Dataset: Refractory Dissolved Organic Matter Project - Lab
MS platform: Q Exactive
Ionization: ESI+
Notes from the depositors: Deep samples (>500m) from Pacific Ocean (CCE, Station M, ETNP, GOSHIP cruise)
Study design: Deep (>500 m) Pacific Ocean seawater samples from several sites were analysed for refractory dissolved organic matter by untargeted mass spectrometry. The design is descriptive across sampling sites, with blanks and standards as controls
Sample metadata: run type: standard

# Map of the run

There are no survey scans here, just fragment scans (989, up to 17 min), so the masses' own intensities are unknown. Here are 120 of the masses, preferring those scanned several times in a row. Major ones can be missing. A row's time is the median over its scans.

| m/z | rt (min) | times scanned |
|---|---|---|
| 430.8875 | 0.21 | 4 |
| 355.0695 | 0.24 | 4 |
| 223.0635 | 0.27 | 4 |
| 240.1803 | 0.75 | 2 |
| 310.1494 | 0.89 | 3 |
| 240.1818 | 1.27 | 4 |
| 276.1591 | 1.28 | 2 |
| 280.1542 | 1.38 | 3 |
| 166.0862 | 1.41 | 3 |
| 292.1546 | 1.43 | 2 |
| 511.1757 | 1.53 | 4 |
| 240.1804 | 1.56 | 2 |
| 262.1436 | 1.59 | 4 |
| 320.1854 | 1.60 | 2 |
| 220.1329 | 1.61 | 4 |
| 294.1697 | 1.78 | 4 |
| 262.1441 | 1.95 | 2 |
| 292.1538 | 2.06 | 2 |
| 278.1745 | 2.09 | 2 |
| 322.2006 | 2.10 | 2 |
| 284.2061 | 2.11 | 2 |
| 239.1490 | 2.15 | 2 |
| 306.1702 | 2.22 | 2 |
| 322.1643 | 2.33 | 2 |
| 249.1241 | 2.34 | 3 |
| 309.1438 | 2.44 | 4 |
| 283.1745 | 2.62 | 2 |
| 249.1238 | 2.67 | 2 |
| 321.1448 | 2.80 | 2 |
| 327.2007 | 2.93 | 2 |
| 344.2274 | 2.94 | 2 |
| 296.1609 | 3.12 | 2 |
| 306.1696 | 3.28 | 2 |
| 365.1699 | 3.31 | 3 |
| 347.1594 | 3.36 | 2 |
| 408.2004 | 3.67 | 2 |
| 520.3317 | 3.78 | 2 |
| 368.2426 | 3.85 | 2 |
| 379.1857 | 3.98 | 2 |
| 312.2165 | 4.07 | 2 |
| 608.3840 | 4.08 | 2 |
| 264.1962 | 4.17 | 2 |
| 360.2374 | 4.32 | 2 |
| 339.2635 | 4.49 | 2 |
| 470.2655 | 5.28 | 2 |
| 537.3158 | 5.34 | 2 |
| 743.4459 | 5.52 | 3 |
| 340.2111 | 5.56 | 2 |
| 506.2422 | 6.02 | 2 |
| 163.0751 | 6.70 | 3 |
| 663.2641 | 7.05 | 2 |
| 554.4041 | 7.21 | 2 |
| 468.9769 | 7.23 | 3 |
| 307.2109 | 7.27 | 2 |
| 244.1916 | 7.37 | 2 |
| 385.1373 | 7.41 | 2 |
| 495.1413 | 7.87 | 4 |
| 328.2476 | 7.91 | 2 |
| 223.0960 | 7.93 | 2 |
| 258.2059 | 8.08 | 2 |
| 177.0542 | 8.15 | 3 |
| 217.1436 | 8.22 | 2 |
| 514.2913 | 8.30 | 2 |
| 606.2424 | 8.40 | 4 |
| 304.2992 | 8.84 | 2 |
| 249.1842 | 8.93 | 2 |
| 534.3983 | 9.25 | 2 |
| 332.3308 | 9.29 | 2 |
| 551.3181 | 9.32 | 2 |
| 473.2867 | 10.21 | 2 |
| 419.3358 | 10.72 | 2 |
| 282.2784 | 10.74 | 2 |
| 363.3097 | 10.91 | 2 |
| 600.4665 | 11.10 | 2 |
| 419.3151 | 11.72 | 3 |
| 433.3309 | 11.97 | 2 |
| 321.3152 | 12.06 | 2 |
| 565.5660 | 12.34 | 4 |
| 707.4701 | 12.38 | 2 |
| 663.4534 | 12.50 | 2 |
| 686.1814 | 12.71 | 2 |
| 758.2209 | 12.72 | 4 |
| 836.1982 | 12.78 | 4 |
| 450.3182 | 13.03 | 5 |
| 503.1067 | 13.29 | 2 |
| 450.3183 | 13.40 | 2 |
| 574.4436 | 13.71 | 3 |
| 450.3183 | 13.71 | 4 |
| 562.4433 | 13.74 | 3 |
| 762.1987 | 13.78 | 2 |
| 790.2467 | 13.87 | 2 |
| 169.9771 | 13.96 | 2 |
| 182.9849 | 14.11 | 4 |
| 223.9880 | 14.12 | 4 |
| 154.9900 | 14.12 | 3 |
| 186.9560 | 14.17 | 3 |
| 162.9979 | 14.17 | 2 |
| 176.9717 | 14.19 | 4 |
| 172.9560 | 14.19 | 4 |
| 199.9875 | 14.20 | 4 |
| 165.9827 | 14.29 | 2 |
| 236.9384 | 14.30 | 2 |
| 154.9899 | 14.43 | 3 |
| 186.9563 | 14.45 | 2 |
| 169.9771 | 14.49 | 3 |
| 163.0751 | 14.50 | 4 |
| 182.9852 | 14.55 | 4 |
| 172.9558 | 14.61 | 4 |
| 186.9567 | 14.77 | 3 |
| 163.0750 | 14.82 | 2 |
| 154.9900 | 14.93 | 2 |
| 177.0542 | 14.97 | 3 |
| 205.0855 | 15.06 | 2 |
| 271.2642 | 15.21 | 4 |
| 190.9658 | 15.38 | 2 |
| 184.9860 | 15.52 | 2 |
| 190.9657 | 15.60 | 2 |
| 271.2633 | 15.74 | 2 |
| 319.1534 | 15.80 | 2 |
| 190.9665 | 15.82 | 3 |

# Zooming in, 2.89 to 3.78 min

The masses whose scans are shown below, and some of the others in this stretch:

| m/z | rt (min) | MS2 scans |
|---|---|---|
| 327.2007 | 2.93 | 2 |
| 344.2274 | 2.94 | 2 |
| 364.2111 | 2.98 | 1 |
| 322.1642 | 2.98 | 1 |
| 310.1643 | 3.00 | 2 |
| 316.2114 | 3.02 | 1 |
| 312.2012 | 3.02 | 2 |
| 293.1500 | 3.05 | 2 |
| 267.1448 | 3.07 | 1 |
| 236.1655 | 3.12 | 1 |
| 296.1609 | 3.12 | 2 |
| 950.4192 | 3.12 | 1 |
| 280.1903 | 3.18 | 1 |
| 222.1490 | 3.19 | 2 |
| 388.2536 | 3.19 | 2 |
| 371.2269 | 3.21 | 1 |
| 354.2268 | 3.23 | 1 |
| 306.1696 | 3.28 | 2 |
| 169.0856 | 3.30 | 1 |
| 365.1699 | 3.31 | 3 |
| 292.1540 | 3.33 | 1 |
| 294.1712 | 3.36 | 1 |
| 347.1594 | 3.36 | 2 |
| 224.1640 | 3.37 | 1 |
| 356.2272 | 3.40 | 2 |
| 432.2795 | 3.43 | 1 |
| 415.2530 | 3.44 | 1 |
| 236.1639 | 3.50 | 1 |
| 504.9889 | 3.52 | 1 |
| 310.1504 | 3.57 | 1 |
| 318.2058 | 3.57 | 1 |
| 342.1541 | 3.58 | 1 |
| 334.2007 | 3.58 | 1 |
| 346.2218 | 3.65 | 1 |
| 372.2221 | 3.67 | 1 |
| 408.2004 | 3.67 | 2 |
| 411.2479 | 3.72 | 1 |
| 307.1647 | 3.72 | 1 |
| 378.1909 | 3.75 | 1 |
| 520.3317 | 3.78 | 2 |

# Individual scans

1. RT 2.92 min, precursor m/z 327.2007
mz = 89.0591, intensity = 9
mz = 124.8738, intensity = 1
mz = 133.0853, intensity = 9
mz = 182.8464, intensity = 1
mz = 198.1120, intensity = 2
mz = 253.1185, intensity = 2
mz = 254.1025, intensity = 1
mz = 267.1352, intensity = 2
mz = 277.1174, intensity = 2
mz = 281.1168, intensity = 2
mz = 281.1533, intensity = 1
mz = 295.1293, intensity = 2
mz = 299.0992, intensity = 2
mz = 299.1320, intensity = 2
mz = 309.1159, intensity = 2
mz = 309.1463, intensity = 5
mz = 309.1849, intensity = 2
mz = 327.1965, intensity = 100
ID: Low-mass fragments fit 133.0853 C6H13O3+, 89.0591 C4H9O2+. Commonly read as 133.0853 (polyethylene glycol unit), 89.0591 (polyethylene glycol unit), though other structures fit.

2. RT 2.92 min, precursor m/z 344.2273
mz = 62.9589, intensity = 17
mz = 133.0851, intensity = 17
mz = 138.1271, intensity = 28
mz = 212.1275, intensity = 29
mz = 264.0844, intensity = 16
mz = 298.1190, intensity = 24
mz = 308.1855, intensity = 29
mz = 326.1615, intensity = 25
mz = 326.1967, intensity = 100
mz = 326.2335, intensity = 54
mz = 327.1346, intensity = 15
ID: Composition C14H34NO8+; not identified further. A better scan would help confirm this.

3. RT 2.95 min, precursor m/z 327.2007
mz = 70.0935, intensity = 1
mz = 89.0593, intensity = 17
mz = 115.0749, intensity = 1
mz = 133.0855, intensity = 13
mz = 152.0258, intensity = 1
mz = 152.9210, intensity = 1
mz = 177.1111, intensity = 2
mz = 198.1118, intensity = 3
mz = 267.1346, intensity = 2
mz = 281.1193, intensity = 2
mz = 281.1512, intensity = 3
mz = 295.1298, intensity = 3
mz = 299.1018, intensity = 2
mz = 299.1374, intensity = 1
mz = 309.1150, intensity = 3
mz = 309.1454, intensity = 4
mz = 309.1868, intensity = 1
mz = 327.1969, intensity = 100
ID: Ranked ion formulas (unconfirmed): C14H31O8+, score 0.57. Top candidate: [M+H]+ of C14H30O8. If C14H31O8+: fragment formulas: 177.1111 C8H17O4+, 133.0855 C6H13O3+, 115.0749 C6H11O2+, 89.0593 C4H9O2+.

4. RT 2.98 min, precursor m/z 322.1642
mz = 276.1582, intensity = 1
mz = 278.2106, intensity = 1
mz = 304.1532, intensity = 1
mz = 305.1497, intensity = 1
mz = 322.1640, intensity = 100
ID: Ion C17H24NO5+, likely [M+H]+ of C17H23NO5; structure open.

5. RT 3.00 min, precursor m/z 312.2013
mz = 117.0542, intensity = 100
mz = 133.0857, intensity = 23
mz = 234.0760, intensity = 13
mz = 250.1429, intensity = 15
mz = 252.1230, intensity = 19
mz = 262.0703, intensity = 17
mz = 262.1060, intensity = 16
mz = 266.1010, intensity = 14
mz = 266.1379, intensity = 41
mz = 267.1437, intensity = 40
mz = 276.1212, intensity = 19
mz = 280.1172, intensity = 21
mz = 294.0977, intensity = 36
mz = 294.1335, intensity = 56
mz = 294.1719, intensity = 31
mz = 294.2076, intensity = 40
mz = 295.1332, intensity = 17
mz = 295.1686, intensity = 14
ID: Ion C13H30NO7+, likely [M+NH4]+ of C13H26O7; structure open.

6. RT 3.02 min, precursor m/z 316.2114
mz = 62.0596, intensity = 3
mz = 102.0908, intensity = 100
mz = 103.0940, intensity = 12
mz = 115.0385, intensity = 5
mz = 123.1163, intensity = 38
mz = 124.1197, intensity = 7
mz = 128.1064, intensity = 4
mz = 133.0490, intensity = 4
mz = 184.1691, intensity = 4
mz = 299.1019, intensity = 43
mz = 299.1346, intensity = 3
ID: Low-mass fragments fit 123.1163 C9H15+, 115.0385 C5H7O3+, 102.0908 C5H12NO+.

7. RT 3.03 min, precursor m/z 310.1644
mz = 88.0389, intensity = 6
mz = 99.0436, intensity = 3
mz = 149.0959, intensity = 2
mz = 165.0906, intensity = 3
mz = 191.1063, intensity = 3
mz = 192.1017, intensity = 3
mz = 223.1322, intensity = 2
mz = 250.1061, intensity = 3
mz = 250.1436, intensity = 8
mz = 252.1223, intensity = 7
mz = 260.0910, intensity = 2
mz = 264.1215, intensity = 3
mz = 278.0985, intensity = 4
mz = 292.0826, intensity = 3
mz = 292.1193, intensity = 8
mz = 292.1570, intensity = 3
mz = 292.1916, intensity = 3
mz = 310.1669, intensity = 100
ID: Mass differences fit C2H6O to 264.1215, C2H4O2 to 250.1436. Low-mass fragments fit 165.0906 C10H13O2+, 149.0959 C10H13O+, 99.0436 C5H7O2+, 88.0389 C3H6NO2+.

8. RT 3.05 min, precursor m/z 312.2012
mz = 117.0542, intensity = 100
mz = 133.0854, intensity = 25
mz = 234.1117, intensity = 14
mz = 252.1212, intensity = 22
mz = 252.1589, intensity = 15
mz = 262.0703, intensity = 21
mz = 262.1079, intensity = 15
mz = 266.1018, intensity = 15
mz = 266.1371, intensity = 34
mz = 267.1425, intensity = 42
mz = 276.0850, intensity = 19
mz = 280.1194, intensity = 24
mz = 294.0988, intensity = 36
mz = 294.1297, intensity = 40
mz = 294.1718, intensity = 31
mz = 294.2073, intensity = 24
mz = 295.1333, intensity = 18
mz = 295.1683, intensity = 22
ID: Ion C13H30NO7+, likely [M+NH4]+ of C13H26O7; structure open.

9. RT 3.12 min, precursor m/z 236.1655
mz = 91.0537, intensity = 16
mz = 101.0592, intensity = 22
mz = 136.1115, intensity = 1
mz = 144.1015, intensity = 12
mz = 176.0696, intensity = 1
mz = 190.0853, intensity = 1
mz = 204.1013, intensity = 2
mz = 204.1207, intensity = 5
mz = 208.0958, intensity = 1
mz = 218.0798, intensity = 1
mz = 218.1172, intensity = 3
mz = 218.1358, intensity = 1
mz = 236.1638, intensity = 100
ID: Low-mass fragments fit 144.1015 C7H14NO2+, 101.0592 C5H9O2+, 91.0537 C7H7+. Commonly read as 91.0537 (benzyl or tropylium), though other structures fit.

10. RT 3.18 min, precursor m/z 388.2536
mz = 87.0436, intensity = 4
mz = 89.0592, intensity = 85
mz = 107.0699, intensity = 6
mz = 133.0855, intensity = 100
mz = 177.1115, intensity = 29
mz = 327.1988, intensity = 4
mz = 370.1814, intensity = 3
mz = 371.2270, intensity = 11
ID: Likely Octaethylene glycol, OCCOCCOCCOCCOCCOCCOCCOCCO (C16H34O9, [M+NH4]+). Class: Organooxygen compounds.
Peak formulas, by exact mass: 89.0592 = C4H9O2+ (piece *CCOCCO); 107.0699 = C4H11O3+ (piece *OCCOCCO); 133.0855 = C6H13O3+ (piece *CCOCCOCCO); 177.1115 = C8H17O4+ (piece *CCOCCOCCOCCO); 371.2270 = C16H35O9+ (NH3 lost)
Ranked candidates for C16H34O9 [M+NH4]+: Octaethylene glycol, OCCOCCOCCOCCOCCOCCOCCOCCO (89%); not listed (11%)

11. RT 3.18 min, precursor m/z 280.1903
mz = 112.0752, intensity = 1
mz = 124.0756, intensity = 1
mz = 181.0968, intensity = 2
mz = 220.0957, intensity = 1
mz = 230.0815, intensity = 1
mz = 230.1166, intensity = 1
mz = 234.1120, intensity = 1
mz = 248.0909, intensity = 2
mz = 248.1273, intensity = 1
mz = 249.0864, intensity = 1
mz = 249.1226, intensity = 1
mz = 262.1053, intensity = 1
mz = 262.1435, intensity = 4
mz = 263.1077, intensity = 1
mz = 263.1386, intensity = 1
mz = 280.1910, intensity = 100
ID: Tentative composition C16H26NO3+. This ion alone may not settle the call.

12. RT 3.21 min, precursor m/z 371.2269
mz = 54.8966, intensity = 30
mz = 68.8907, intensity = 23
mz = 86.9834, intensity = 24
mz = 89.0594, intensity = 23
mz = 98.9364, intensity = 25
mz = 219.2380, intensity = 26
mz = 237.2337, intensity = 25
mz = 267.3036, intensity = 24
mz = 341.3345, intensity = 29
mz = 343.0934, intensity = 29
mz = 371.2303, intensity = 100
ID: Elutes with scan 10, and together they fit one molecule, C16H34O9, as [M+NH4]+ there and [M+H]+ here. So this ion is probably C16H35O9+.

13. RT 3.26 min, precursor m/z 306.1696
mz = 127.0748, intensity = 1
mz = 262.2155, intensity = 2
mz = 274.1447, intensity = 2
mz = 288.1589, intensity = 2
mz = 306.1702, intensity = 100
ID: Composition C17H24NO4+; not identified further. A better scan would help confirm this.

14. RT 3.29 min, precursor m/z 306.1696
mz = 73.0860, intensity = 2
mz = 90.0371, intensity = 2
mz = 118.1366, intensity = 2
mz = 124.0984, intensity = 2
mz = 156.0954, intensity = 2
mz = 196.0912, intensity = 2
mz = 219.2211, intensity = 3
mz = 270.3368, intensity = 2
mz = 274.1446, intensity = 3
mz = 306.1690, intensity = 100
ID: Composition C17H24NO4+; not identified further. A better scan would help confirm this.

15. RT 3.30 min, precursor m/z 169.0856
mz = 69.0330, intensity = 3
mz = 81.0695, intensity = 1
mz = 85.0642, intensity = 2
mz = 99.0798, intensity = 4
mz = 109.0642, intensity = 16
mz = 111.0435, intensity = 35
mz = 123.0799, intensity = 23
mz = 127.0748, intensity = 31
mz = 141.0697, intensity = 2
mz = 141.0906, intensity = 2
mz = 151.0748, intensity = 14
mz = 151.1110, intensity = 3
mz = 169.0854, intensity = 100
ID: Ion C9H13O3+, likely [M+H]+ of C9H12O3; structure open.
Peak formulas, by exact mass: 69.0330 = C4H5O+; 85.0642 = C5H9O+ (C4H4O2 lost); 99.0798 = C6H11O+ (C3H2O2 lost); 109.0642 = C7H9O+ (C2H4O2 lost); 111.0435 = C6H7O2+ (C3H6O lost); 123.0799 = C8H11O+ (CH2O2 lost); 127.0748 = C7H11O2+ (C2H2O lost); 141.0906 = C8H13O2+ (CO lost); 151.0748 = C9H11O2+ (H2O lost); 169.0854 = C9H13O3+ (precursor)
Ranked candidates for C9H12O3 [M+H]+: 3-methyl-2-(3-oxobutyl)-2H-furan-5-one, CC(=O)CCC1OC(=O)C=C1C (11%); 3,5-dimethyl-5-(2-oxopropyl)furan-2-one, CC(=O)CC1(C)C=C(C)C(=O)O1 (4%); 8-oxaspiro[4.5]decane-7,9-dione, O=C1CC2(CCCC2)CC(=O)O1 (3%); not listed (82%)

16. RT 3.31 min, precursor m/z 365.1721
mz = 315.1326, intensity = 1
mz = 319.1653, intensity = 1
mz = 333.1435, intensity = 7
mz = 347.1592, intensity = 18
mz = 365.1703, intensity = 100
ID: Ion C18H25N2O6+, likely [M+H]+ of C18H24N2O6; structure open.
Peak formulas, by exact mass: 315.1326 = C17H19N2O4+; 333.1435 = C17H21N2O5+ (CH4O lost); 347.1592 = C18H23N2O5+ (H2O lost); 365.1703 = C18H25N2O6+ (precursor)

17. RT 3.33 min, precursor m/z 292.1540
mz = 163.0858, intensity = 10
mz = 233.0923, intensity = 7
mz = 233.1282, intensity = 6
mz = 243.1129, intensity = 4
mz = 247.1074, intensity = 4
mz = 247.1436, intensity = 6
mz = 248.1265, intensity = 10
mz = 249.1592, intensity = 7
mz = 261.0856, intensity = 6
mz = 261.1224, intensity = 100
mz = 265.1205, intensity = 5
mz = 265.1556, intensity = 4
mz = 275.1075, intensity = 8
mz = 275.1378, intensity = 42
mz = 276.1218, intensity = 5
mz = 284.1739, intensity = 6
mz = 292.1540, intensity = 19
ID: Likely calcium adduct ion: CaC11H25N4ONa+.

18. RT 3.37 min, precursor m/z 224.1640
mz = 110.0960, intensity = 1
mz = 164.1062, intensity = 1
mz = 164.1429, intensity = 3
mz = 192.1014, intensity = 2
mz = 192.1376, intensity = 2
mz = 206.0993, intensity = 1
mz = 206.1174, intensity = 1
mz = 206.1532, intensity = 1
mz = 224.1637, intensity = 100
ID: Composition C13H22NO2+; not identified further.
Peak formulas, by exact mass: 110.0960 = C7H12N+; 164.1062 = C10H14NO+ (C3H8O lost); 164.1429 = C11H18N+ (C2H4O2 lost); 192.1376 = C12H18NO+ (CH4O lost); 206.1532 = C13H20NO+ (H2O lost); 224.1637 = C13H22NO2+ (precursor)

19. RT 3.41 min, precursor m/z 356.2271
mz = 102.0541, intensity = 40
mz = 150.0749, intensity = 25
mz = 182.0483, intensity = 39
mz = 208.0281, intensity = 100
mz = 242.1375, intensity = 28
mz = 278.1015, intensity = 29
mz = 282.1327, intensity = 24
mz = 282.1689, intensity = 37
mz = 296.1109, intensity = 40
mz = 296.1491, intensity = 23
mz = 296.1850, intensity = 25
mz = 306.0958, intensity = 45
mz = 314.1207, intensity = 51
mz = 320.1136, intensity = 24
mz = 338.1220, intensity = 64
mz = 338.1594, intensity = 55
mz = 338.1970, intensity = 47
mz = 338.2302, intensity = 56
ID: Low-mass fragments fit 102.0541 C4H8NO2+.

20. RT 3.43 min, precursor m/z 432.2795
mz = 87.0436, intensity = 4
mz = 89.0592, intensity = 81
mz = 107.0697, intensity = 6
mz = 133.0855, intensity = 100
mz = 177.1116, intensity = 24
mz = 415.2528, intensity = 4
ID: Likely Nonaethylene glycol, OCCOCCOCCOCCOCCOCCOCCOCCOCCO (C18H38O10, [M+NH4]+).
Peak formulas, by exact mass: 87.0436 = C4H7O2+; 89.0592 = C4H9O2+ (piece *CCOCCO); 107.0697 = C4H11O3+ (piece *OCCOCCO); 133.0855 = C6H13O3+ (piece *CCOCCOCCO); 177.1116 = C8H17O4+ (piece *CCOCCOCCOCCO); 415.2528 = C18H39O10+ (NH3 lost)
Ranked candidates for C18H38O10 [M+NH4]+: Nonaethylene glycol, OCCOCCOCCOCCOCCOCCOCCOCCOCCO (88%); not listed (12%)

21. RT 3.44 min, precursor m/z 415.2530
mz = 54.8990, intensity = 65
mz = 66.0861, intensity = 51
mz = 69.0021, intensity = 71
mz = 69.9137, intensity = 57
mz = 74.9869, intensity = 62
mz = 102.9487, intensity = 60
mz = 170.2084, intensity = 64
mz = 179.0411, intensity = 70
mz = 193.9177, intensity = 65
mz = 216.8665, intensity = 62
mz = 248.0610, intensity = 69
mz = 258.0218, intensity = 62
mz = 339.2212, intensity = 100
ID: Elutes with scan 20, and the two masses fit one molecule, C18H38O10, as [M+NH4]+ there and [M+H]+ here. So this ion is probably C18H39O10+.

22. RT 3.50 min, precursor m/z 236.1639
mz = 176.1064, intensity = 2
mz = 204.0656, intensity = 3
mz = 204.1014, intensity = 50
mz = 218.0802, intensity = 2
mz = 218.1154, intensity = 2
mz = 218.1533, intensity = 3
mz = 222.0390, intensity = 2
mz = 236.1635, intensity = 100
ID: Composition C14H22NO2+; not identified further. A better scan would help confirm this.

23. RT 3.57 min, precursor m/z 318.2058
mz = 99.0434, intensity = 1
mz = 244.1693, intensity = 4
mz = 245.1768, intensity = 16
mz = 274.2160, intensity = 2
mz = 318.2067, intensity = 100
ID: Composition C19H28NO3+; not identified further.
Peak formulas, by exact mass: 99.0434 = C5H7O2+; 244.1693 = C16H22NO+ (C3H6O2 lost); 245.1768 = C16H23NO+•; 274.2160 = C18H28NO+ (CO2 lost); 318.2067 = C19H28NO3+ (precursor)

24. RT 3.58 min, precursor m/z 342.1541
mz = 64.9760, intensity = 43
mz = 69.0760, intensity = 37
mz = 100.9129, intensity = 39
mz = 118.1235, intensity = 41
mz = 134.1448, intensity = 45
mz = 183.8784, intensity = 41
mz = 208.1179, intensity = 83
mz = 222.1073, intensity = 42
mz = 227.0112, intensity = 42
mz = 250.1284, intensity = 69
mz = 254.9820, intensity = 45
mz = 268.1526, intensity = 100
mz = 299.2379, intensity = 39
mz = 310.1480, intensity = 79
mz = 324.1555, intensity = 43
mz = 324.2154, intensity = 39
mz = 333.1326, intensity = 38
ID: Composition C16H24NO7+; not identified further. A better scan would help confirm this.

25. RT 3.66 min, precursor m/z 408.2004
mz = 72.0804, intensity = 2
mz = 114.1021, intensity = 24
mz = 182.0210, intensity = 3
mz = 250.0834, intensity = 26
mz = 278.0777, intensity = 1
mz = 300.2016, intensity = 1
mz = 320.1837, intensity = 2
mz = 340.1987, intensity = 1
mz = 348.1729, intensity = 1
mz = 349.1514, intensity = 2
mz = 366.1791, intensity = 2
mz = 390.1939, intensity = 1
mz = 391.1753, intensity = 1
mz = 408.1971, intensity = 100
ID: Ranked ion formulas (unconfirmed): C16H31ClN5O5+, score 0.08. Low-mass fragments fit 114.1021 C5H12N3+, 72.0804 C4H10N+.

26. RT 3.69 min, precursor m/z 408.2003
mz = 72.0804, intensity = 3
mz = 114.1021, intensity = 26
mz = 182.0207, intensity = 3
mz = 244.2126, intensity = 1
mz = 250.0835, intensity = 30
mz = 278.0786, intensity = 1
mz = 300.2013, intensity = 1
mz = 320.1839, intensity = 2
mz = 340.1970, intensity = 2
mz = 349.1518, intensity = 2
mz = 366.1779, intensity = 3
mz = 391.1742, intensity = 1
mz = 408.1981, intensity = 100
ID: Ranked ion formulas (unconfirmed): C16H31ClN5O5+, score 0.11. Low-mass fragments fit 114.1021 C5H12N3+, 72.0804 C4H10N+.

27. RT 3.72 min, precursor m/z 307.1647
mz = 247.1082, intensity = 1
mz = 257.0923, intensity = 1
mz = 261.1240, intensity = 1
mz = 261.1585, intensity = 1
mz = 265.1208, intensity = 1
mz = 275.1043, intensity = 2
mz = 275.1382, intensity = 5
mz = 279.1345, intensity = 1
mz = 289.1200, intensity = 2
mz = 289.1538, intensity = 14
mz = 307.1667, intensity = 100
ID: Ranked ion formulas (unconfirmed): C16H23N2O4+, score 0.92. Top candidate: [M+H]+ of C16H22N2O4. If C16H23N2O4+: assigned ions: 289.1538 C16H21N2O3+, 275.1382 C15H19N2O3+, 261.1585 C15H21N2O2+. Mass differences fit H2O to 289.1538, CH4O to 275.1382.

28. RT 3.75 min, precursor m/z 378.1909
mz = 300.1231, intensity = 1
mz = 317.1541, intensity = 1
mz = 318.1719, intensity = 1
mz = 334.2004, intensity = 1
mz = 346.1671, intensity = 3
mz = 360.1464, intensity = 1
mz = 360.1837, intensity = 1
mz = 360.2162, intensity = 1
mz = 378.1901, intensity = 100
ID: Tentative composition C20H28NO6+.

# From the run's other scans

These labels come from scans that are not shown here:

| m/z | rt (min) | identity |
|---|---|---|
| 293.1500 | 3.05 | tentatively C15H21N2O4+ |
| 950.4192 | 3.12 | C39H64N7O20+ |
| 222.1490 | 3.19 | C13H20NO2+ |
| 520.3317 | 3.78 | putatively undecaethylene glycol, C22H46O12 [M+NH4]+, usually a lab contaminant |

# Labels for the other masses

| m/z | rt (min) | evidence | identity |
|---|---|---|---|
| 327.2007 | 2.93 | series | likely a PEG-type polymer or detergent, in a series 44.026 Da apart in neutral mass |
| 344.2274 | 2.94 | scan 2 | probably C14H34NO8+ |
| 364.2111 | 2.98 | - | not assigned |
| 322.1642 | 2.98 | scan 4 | probably C17H23NO5 [M+H]+ |
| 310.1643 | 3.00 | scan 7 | not assigned |
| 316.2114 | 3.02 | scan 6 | not assigned |
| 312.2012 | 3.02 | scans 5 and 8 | probably C13H26O7 [M+NH4]+ |
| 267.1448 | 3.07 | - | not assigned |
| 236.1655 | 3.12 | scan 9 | not assigned |
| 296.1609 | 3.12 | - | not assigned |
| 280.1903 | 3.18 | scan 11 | tentatively C16H26NO3+ |
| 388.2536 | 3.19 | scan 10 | likely Octaethylene glycol, C16H34O9 [M+NH4]+, usually a lab contaminant |
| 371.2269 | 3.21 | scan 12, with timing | probably [M+H]+ of the molecule that gives 388.2536 (likely Octaethylene glycol), usually a lab contaminant |
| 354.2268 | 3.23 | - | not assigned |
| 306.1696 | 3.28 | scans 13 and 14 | probably C17H24NO4+ |
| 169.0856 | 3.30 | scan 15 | probably C9H12O3 [M+H]+ |
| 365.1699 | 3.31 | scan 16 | probably C18H24N2O6 [M+H]+ |
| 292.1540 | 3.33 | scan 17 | probably a calcium adduct ion |
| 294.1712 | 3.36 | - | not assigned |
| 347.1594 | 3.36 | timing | probably [M+H-H2O]+ of the molecule that gives 365.1699 (C18H24N2O6) |
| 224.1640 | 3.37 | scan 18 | C13H22NO2+ |
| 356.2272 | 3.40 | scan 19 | not assigned |
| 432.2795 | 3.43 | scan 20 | likely Nonaethylene glycol, C18H38O10 [M+NH4]+, usually a lab contaminant |
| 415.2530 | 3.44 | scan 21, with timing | probably [M+H]+ of the molecule that gives 432.2795 (likely Nonaethylene glycol), usually a lab contaminant |
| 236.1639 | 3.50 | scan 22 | probably C14H22NO2+ |
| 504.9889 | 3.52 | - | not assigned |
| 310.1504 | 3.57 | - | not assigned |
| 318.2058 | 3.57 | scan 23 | C19H28NO3+ |
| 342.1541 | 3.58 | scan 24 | probably C16H24NO7+ |
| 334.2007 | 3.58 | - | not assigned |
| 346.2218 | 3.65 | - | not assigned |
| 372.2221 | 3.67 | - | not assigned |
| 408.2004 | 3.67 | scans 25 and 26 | not assigned |
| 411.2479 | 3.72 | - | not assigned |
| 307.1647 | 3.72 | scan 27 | not assigned |
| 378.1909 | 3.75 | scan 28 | tentatively C20H28NO6+ |

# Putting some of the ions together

- At 3.19 min, 2 masses probably come from one molecule, likely Octaethylene glycol (C16H34O9), usually a lab contaminant: 388.2536 [M+NH4]+ and 371.2269 [M+H]+.
- At 3.31 min, 2 masses probably come from one molecule, C18H24N2O6: 365.1699 [M+H]+ and 347.1594 [M+H-H2O]+.
- At 3.43 min, 2 masses probably come from one molecule, likely Nonaethylene glycol (C18H38O10), usually a lab contaminant: 432.2795 [M+NH4]+ and 415.2530 [M+H]+.